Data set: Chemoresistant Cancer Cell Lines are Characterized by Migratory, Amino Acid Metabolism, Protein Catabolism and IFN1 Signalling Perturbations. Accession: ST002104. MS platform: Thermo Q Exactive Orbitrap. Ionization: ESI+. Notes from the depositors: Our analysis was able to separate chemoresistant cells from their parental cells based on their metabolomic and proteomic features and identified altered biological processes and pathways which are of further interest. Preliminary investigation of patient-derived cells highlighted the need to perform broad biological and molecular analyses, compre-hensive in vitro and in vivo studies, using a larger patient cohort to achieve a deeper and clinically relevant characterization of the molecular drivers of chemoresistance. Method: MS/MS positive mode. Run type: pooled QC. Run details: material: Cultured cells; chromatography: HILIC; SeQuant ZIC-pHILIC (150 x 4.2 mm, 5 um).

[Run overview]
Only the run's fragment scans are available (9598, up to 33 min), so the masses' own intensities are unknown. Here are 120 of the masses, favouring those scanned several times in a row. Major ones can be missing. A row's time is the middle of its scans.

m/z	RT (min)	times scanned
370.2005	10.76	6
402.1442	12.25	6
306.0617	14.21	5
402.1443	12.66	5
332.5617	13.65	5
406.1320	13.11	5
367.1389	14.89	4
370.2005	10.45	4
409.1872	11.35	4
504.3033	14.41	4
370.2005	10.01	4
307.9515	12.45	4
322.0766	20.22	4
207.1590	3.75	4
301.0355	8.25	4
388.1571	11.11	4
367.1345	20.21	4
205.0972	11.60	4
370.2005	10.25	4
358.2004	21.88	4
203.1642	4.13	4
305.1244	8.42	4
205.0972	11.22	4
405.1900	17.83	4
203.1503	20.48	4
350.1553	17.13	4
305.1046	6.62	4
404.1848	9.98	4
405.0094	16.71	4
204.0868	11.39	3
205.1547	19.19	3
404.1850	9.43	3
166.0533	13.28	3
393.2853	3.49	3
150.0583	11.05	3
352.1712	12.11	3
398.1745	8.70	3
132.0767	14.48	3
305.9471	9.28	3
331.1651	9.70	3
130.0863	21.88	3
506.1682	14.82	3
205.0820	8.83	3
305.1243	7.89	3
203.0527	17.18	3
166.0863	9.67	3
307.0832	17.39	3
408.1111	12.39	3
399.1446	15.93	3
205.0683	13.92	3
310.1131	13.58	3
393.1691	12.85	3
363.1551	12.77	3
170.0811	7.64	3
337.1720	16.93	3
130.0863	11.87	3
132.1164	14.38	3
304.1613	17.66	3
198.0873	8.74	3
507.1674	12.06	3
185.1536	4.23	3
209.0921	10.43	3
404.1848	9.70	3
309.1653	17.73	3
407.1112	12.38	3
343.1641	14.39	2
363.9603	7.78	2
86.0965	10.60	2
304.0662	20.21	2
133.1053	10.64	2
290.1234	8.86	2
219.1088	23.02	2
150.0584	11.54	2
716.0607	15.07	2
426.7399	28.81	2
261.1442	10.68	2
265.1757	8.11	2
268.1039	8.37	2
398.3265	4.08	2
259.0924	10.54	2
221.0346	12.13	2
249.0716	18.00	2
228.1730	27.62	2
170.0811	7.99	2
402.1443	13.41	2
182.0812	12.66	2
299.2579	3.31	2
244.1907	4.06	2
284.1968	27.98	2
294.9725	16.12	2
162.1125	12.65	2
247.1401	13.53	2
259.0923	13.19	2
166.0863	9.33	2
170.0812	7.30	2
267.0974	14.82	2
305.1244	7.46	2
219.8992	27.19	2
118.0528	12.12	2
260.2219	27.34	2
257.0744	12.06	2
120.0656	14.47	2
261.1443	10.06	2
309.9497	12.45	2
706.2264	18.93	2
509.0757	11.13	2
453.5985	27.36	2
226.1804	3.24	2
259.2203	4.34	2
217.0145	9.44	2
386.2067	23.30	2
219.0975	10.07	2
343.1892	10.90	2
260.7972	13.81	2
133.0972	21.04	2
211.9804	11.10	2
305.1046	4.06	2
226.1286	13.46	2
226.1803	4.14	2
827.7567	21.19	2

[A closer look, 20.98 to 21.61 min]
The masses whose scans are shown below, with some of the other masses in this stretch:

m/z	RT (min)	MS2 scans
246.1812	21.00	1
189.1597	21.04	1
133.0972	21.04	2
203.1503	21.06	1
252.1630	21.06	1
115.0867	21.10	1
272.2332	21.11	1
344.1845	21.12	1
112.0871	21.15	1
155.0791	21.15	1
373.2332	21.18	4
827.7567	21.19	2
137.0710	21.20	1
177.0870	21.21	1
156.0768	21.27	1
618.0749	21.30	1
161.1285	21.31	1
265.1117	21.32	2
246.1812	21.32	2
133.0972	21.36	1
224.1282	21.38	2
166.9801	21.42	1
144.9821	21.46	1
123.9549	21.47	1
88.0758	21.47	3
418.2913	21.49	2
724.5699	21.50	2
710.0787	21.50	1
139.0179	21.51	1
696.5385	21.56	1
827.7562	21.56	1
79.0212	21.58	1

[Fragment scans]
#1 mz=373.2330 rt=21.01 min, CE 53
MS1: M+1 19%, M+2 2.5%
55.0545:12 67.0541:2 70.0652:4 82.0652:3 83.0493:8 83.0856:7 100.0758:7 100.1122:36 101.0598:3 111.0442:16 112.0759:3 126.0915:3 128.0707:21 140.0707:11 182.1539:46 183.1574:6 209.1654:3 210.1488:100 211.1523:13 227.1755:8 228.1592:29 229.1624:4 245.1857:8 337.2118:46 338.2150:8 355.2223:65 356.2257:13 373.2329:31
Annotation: Composition C18H33N2O6+; not identified further. Confidence 0.98.
Peaks: 373.2329 precursor | 355.2223 C18H31N2O5+ (H2O lost) | 337.2118 C18H29N2O4+ (2 H2O lost) | 245.1857 C12H25N2O3+ | 228.1592 C12H22NO3+ | 227.1755 C12H23N2O2+ | 210.1488 C12H20NO2+ | 182.1539 C11H20NO+ | 140.0707 C7H10NO2+ | 128.0707 C6H10NO2+ | 111.0442 C6H7O2+ | 100.1122 C6H14N+ | 100.0758 C5H10NO+ | 83.0856 C6H11+ | 83.0493 C5H7O+ | 55.0545 C4H7+

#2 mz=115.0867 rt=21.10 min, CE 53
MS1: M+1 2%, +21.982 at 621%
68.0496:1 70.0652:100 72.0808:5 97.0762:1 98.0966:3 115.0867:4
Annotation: Composition C5H11N2O+; not identified further. Confidence 1.00.
Peaks: 115.0867 precursor | 72.0808 C4H10N+ (HNCO lost) | 70.0652 C4H8N+ (CH3NO lost)
Possible structures (probability): 3-aminopiperidin-2-one, NC1CCCNC1=O as [M+H]+: 18% | Ornithine, NCCCC(N)C(=O)O as [M+H-H2O]+: 18% | prolinamide, NC(=O)C1CCCN1 as [M+H]+: 7% | not listed: 57%

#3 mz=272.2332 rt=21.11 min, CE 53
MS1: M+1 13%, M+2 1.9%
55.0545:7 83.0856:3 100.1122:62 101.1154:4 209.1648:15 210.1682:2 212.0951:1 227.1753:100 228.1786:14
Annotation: C14H30N3O2+ fits the precursor's mass; [M+H]+ of C14H29N3O2. Structure not assigned.
Peaks: 227.1753 C12H23N2O2+ (C2H7N lost) | 209.1648 C12H21N2O+ | 100.1122 C6H14N+ | 55.0545 C4H7+

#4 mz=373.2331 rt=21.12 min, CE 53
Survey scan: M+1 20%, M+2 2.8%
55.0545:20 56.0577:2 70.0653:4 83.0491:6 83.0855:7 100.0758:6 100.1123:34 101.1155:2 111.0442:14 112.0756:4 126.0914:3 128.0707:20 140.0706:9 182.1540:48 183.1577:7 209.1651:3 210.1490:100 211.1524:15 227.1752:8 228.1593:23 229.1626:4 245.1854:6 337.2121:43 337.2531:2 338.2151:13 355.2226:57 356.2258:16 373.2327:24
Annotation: Composition C18H33N2O6+; not identified further. Confidence 0.98.
Peaks: 373.2327 precursor | 355.2226 C18H31N2O5+ (H2O lost) | 337.2121 C18H29N2O4+ (2 H2O lost) | 245.1854 C12H25N2O3+ | 228.1593 C12H22NO3+ | 227.1752 C12H23N2O2+ | 210.1490 C12H20NO2+ | 182.1540 C11H20NO+ | 140.0706 C7H10NO2+ | 128.0707 C6H10NO2+ | 111.0442 C6H7O2+ | 100.1123 C6H14N+ | 100.0758 C5H10NO+ | 83.0855 C6H11+ | 83.0491 C5H7O+ | 70.0653 C4H8N+ | 55.0545 C4H7+

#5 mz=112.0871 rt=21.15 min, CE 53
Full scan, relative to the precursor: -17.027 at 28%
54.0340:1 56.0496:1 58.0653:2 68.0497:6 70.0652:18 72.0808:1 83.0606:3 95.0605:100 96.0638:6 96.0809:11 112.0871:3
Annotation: Composition C5H10N3+; not identified further. Confidence 1.00.
Peaks: 112.0871 precursor | 95.0605 C5H7N2+ (NH3 lost) | 70.0652 C4H8N+ (CH2N2 lost) | 68.0497 C4H6N+ (CH4N2 lost)

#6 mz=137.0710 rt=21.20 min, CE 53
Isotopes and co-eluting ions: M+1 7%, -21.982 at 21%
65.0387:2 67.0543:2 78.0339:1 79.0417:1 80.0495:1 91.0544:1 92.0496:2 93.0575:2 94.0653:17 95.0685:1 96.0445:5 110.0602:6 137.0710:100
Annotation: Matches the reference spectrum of 1-Methylnicotinamide. Formula C7H9N2O, ion [M]+, structure C[n+]1cccc(C(N)=O)c1. A positional isomer or stereoisomer could give the same spectrum.
Peaks: 137.0710 precursor | 110.0602 C6H8NO+ (HCN lost) | 96.0445 C5H6NO+ (C2H3N lost) | 94.0653 C6H8N+ (HNCO lost) | 93.0575 C6H7N+• | 92.0496 C6H6N+ (CH3NO lost) | 80.0495 C5H6N+ (C2H3NO lost) | 78.0339 C5H4N+ (C2H5NO lost) | 67.0543 C5H7+ (C2H2N2O lost) | 65.0387 C5H5+ (C2H4N2O lost)

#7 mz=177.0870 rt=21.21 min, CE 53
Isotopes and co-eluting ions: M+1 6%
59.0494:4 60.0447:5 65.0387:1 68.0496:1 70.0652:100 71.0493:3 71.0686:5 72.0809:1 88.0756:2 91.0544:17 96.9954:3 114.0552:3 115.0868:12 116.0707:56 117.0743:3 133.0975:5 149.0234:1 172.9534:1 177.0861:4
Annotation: Likely formula C6H12N2O4 ([M+H]+, ion C6H13N2O4+). Confidence 0.88. Class: Carboxylic acids and derivatives.
Peaks: 177.0861 precursor | 133.0975 C5H13N2O2+ (CO2 lost) | 116.0707 C5H10NO2+ (CH3NO2 lost) | 115.0868 C5H11N2O+ (CH2O3 lost) | 70.0652 C4H8N+ | 60.0447 C2H6NO+
Possible structures for C6H12N2O4 [M+H]+ (probability): 2-amino-5-(carboxyamino)pentanoic acid, NC(CCCNC(=O)O)C(=O)O: 22% | 5-amino-2-(carboxyamino)pentanoic acid, NCCCC(NC(=O)O)C(=O)O: 13% | not listed: 65%

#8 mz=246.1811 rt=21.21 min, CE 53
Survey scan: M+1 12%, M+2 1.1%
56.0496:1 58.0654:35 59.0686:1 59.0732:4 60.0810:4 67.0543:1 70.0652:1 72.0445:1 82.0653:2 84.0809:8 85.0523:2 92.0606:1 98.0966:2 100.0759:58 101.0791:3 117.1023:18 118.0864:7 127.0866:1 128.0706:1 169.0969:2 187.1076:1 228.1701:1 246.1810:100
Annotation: Composition C11H24N3O3+; not identified further. Confidence 1.00.
Peaks: 246.1810 precursor | 118.0864 C5H12NO2+ | 117.1023 C5H13N2O+ | 100.0759 C5H10NO+ | 84.0809 C5H10N+ | 60.0810 C3H10N+ | 58.0654 C3H8N+
Possible structures for C11H24N3O3 [M]+ (probability): C[N+](C)(C)CC(=O)NCCCCC(N)C(=O)O: 22% | C[N+](C)(C)CC(=O)NC(CCCCN)C(=O)O (in silico): 12% | not listed: 66%

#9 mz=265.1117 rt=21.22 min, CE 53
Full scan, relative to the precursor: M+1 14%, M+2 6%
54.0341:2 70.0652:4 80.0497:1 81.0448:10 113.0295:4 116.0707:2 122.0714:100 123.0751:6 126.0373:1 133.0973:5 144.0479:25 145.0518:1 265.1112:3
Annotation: [M]+ of Thiamine (C12H17N4OS); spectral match. Cc1ncc(C[n+]2csc(CCO)c2C)c(=N)[nH]1.
Peaks: 265.1112 precursor | 144.0479 C6H10NOS+ | 126.0373 C6H8NS+ | 122.0714 C6H8N3+ | 81.0448 C4H5N2+ | 80.0497 C5H6N+ | 54.0341 C3H4N+

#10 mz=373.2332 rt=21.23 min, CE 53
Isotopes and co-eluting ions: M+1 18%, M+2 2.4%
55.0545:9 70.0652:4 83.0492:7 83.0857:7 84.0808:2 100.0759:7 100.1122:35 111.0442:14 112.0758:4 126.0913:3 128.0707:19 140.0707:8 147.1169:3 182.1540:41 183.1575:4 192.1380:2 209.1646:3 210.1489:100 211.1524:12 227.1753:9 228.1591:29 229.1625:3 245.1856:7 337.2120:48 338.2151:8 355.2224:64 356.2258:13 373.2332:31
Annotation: Composition C18H33N2O6+; not identified further. Confidence 0.98.
Peaks: 373.2332 precursor | 355.2224 C18H31N2O5+ (H2O lost) | 337.2120 C18H29N2O4+ (2 H2O lost) | 245.1856 C12H25N2O3+ | 228.1591 C12H22NO3+ | 227.1753 C12H23N2O2+ | 210.1489 C12H20NO2+ | 182.1540 C11H20NO+ | 140.0707 C7H10NO2+ | 128.0707 C6H10NO2+ | 111.0442 C6H7O2+ | 100.1122 C6H14N+ | 100.0759 C5H10NO+ | 83.0857 C6H11+ | 83.0492 C5H7O+ | 55.0545 C4H7+

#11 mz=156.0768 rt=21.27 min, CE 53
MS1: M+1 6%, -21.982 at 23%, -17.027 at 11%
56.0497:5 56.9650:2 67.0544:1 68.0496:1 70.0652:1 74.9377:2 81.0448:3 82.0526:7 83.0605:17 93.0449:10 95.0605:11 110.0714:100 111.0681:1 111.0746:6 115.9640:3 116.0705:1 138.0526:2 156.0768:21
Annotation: Neutral formula C6H9N3O2 ([M+H]+); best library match histidine, SMILES NC(Cc1cnc[nH]1)C(=O)O.
Peaks: 156.0768 precursor | 110.0714 C5H8N3+ histidine immonium | 95.0605 C5H7N2+ (CH3NO2 lost) | 93.0449 C5H5N2+ (CH5NO2 lost) | 83.0605 C4H7N2+ (C2H3NO2 lost) | 81.0448 C4H5N2+ (C2H5NO2 lost) | 68.0496 C4H6N+ (C2H4N2O2 lost) | 56.0497 C3H6N+

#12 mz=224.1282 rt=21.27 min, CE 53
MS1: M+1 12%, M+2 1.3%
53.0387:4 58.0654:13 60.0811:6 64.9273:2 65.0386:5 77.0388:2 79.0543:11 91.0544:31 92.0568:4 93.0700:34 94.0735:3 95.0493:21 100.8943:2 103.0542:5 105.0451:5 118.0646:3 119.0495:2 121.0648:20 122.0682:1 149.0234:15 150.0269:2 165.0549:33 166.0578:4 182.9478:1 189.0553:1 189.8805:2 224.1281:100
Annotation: Composition C12H18NO3+; not identified further. Confidence 1.00.
Peaks: 224.1281 precursor | 165.0549 C9H9O3+ (C3H9N lost) | 121.0648 C8H9O+ | 119.0495 C8H7O+ | 118.0646 C8H8N+ | 103.0542 C8H7+ | 95.0493 C6H7O+ | 93.0700 C7H9+ | 91.0544 C7H7+ | 79.0543 C6H7+ | 77.0388 C6H5+ | 65.0386 C5H5+ | 60.0811 C3H10N+ | 58.0654 C3H8N+ | 53.0387 C4H5+
Possible structures for C12H18NO3 [M]+ (probability): tyrosine betaine, C[N+](C)(C)C(Cc1ccc(O)cc1)C(=O)O: 10% | C[N+](C)(C)CC(OC(=O)O)c1ccccc1 (in silico): 5% | not listed: 85%

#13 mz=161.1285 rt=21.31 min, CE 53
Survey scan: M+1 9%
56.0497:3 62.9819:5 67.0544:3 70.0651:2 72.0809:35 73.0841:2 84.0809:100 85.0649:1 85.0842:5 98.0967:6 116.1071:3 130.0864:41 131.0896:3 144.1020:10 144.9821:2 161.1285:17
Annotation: Putatively N-Methyllysine (C7H16N2O2, [M+H]+): C(N)(CCCCNC)C(=O)O.
Peaks: 161.1285 precursor | 144.1020 C7H14NO2+ (NH3 lost) | 130.0864 C6H12NO2+ (CH5N lost) | 116.1071 C6H14NO+ (CH3NO lost) | 98.0967 C6H12N+ (CH5NO2 lost) | 84.0809 C5H10N+ (C2H7NO2 lost) | 70.0651 C4H8N+ (C3H9NO2 lost) | 67.0544 C5H7+ | 56.0497 C3H6N+

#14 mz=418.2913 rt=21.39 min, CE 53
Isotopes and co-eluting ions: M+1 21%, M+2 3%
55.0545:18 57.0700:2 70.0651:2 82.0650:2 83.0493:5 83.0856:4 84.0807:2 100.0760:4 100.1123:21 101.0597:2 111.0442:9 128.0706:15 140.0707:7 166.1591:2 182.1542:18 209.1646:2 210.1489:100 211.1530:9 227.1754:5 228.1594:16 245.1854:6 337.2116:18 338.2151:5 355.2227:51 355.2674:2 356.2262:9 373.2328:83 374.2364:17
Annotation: Best ion formula, uncertain: C20H40N3O6+. Confidence 0.68.
Peaks: 373.2328 C18H33N2O6+ (C2H7N lost) | 355.2227 C18H31N2O5+ | 337.2116 C18H29N2O4+ | 245.1854 C12H25N2O3+ | 228.1594 C12H22NO3+ | 227.1754 C12H23N2O2+ | 210.1489 C12H20NO2+ | 182.1542 C11H20NO+ | 140.0707 C7H10NO2+ | 128.0706 C6H10NO2+ | 111.0442 C6H7O2+ | 100.1123 C6H14N+ | 83.0856 C6H11+ | 83.0493 C5H7O+ | 55.0545 C4H7+

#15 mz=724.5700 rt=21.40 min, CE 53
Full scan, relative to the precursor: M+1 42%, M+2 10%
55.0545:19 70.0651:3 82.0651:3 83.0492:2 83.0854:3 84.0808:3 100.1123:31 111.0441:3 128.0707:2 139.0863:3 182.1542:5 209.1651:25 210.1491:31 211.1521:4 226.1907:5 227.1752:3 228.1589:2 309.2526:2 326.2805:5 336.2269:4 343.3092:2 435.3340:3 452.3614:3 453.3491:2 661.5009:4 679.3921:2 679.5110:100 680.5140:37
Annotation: Small ions: 100.1123 C6H14N+, 55.0545 C4H7+. Formula: undetermined. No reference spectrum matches.

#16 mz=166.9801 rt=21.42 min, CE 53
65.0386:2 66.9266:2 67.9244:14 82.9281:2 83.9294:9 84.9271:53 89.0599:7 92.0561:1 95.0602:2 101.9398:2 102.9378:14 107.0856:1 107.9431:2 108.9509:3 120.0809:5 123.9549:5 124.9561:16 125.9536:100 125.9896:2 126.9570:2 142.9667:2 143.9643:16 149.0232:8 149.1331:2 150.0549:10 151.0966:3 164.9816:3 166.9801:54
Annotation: Formula: undetermined. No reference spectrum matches.

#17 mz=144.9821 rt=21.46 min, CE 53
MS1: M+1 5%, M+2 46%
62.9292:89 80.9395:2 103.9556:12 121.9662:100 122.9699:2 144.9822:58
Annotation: Likely inorganic or metal-containing ion. Confidence 0.80.

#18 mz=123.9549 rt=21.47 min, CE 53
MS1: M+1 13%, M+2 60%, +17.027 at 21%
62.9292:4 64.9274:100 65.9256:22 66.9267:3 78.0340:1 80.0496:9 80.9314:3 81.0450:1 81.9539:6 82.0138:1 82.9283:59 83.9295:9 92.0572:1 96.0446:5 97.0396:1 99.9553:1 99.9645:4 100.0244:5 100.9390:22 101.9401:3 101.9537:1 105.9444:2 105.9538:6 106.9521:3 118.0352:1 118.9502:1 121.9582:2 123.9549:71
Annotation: Likely inorganic or metal-containing ion. Confidence 0.80.

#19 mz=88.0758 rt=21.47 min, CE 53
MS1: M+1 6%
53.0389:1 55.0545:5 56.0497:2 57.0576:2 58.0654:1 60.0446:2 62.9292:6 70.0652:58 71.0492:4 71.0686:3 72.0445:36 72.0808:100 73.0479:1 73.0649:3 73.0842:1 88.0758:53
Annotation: Composition C4H10NO+; not identified further. May be an in-source fragment.

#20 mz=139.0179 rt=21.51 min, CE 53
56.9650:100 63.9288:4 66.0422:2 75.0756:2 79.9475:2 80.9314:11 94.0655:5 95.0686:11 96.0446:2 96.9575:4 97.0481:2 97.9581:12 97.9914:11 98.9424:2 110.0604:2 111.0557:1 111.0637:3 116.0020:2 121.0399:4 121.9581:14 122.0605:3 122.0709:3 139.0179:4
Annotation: Likely inorganic or metal-containing ion. Confidence 0.80.

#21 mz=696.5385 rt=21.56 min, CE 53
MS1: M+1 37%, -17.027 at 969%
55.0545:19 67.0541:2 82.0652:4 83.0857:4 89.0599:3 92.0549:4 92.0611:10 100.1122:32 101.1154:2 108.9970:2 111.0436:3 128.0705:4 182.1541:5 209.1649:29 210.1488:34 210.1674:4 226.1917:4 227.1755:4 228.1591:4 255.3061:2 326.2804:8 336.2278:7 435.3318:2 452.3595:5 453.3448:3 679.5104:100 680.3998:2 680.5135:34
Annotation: [M+NH4]+ of C36H66N6O6; a weak lead is O=C1CCCCC(=O)NCCCCCCNC(=O)CCCCC(=O)NCCCCCCNC(=O)CCCCC(=O)NCCCCCCN1 or something close to it. Confidence 0.51.
Peaks: 679.5104 C36H67N6O6+ (NH3 lost) | 452.3595 C24H46N5O3+ | 336.2278 C18H30N3O3+ | 326.2804 C18H36N3O2+ | 227.1755 C12H23N2O2+ | 210.1488 C12H20NO2+ | 209.1649 C12H21N2O+ | 182.1541 C11H20NO+ | 100.1122 C6H14N+ | 83.0857 C6H11+ | 55.0545 C4H7+
Possible structures for C36H66N6O6 [M+NH4]+ (probability): O=C1CCCCC(=O)NCCCCCCNC(=O)CCCCC(=O)NCCCCCCNC(=O)CCCCC(=O)NCCCCCCN1: 35% | not listed: 65%

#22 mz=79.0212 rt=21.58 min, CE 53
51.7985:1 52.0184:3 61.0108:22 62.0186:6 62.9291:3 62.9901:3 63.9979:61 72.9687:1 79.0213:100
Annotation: Likely Dimethyl sulfoxide, C[S+](C)[O-] or a close isomer (C2H6OS, [M+H]+). Confidence 0.78.
Peaks: 79.0213 precursor | 62.9901 CH3OS+ (CH4 lost) | 61.0108 C2H5S+ (H2O lost)
Possible structures for C2H6OS [M+H]+ (probability): Dimethyl sulfoxide, C[S+](C)[O-]: 39% | not listed: 61%

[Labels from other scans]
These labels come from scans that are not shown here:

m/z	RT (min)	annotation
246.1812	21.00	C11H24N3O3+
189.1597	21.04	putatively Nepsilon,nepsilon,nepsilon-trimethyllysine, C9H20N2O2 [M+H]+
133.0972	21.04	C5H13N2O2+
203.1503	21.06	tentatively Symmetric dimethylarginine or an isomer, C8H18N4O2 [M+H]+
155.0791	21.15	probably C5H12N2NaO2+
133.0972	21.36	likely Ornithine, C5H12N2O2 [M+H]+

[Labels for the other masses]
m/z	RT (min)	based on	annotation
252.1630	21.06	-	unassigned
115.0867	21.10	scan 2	C5H11N2O+
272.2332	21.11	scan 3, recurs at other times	probably C14H29N3O2 [M+H]+ (perhaps background, or a peak's tail)
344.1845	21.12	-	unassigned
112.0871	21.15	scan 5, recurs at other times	C5H10N3+ (perhaps background, or a peak's tail)
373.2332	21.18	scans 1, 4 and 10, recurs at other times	C18H33N2O6+ (perhaps background, or a peak's tail)
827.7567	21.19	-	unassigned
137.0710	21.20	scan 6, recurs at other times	putatively 1-Methylnicotinamide, C7H9N2O [M]+ (perhaps background, or a peak's tail)
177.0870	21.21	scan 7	probably C6H12N2O4 [M+H]+
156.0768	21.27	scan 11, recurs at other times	putatively histidine, C6H9N3O2 [M+H]+ (perhaps background, or a peak's tail)
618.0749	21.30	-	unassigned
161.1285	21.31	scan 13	putatively N-Methyllysine, C7H16N2O2 [M+H]+
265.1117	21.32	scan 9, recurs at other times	putatively Thiamine, C12H17N4OS [M]+ (perhaps background, or a peak's tail)
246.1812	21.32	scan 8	C11H24N3O3+
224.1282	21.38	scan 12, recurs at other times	C12H18NO3+ (perhaps background, or a peak's tail)
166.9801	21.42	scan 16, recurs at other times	unassigned (perhaps background, or a peak's tail)
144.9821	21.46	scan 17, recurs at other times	probably an inorganic or metal-containing ion (perhaps background, or a peak's tail)
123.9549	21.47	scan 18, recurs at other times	probably an inorganic or metal-containing ion (perhaps background, or a peak's tail)
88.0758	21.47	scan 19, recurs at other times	probably C4H10NO+ (perhaps background, or a peak's tail)
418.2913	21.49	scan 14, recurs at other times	tentatively C20H40N3O6+ (perhaps background, or a peak's tail)
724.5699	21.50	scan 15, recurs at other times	unassigned (perhaps background, or a peak's tail)
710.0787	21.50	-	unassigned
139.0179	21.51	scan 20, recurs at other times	probably an inorganic or metal-containing ion (perhaps background, or a peak's tail)
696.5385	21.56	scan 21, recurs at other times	tentatively O=C1CCCCC(=O)NCCCCCCNC(=O)CCCCC(=O)NCCCCCCNC(=O)CCCCC(=O)NCCCCCCN1 or an isomer, C36H66N6O6 [M+NH4]+, usually a lab contaminant (perhaps background, or a peak's tail)
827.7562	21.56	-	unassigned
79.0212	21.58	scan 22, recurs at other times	likely Dimethyl sulfoxide or an isomer, C2H6OS [M+H]+, usually a lab contaminant (perhaps background, or a peak's tail)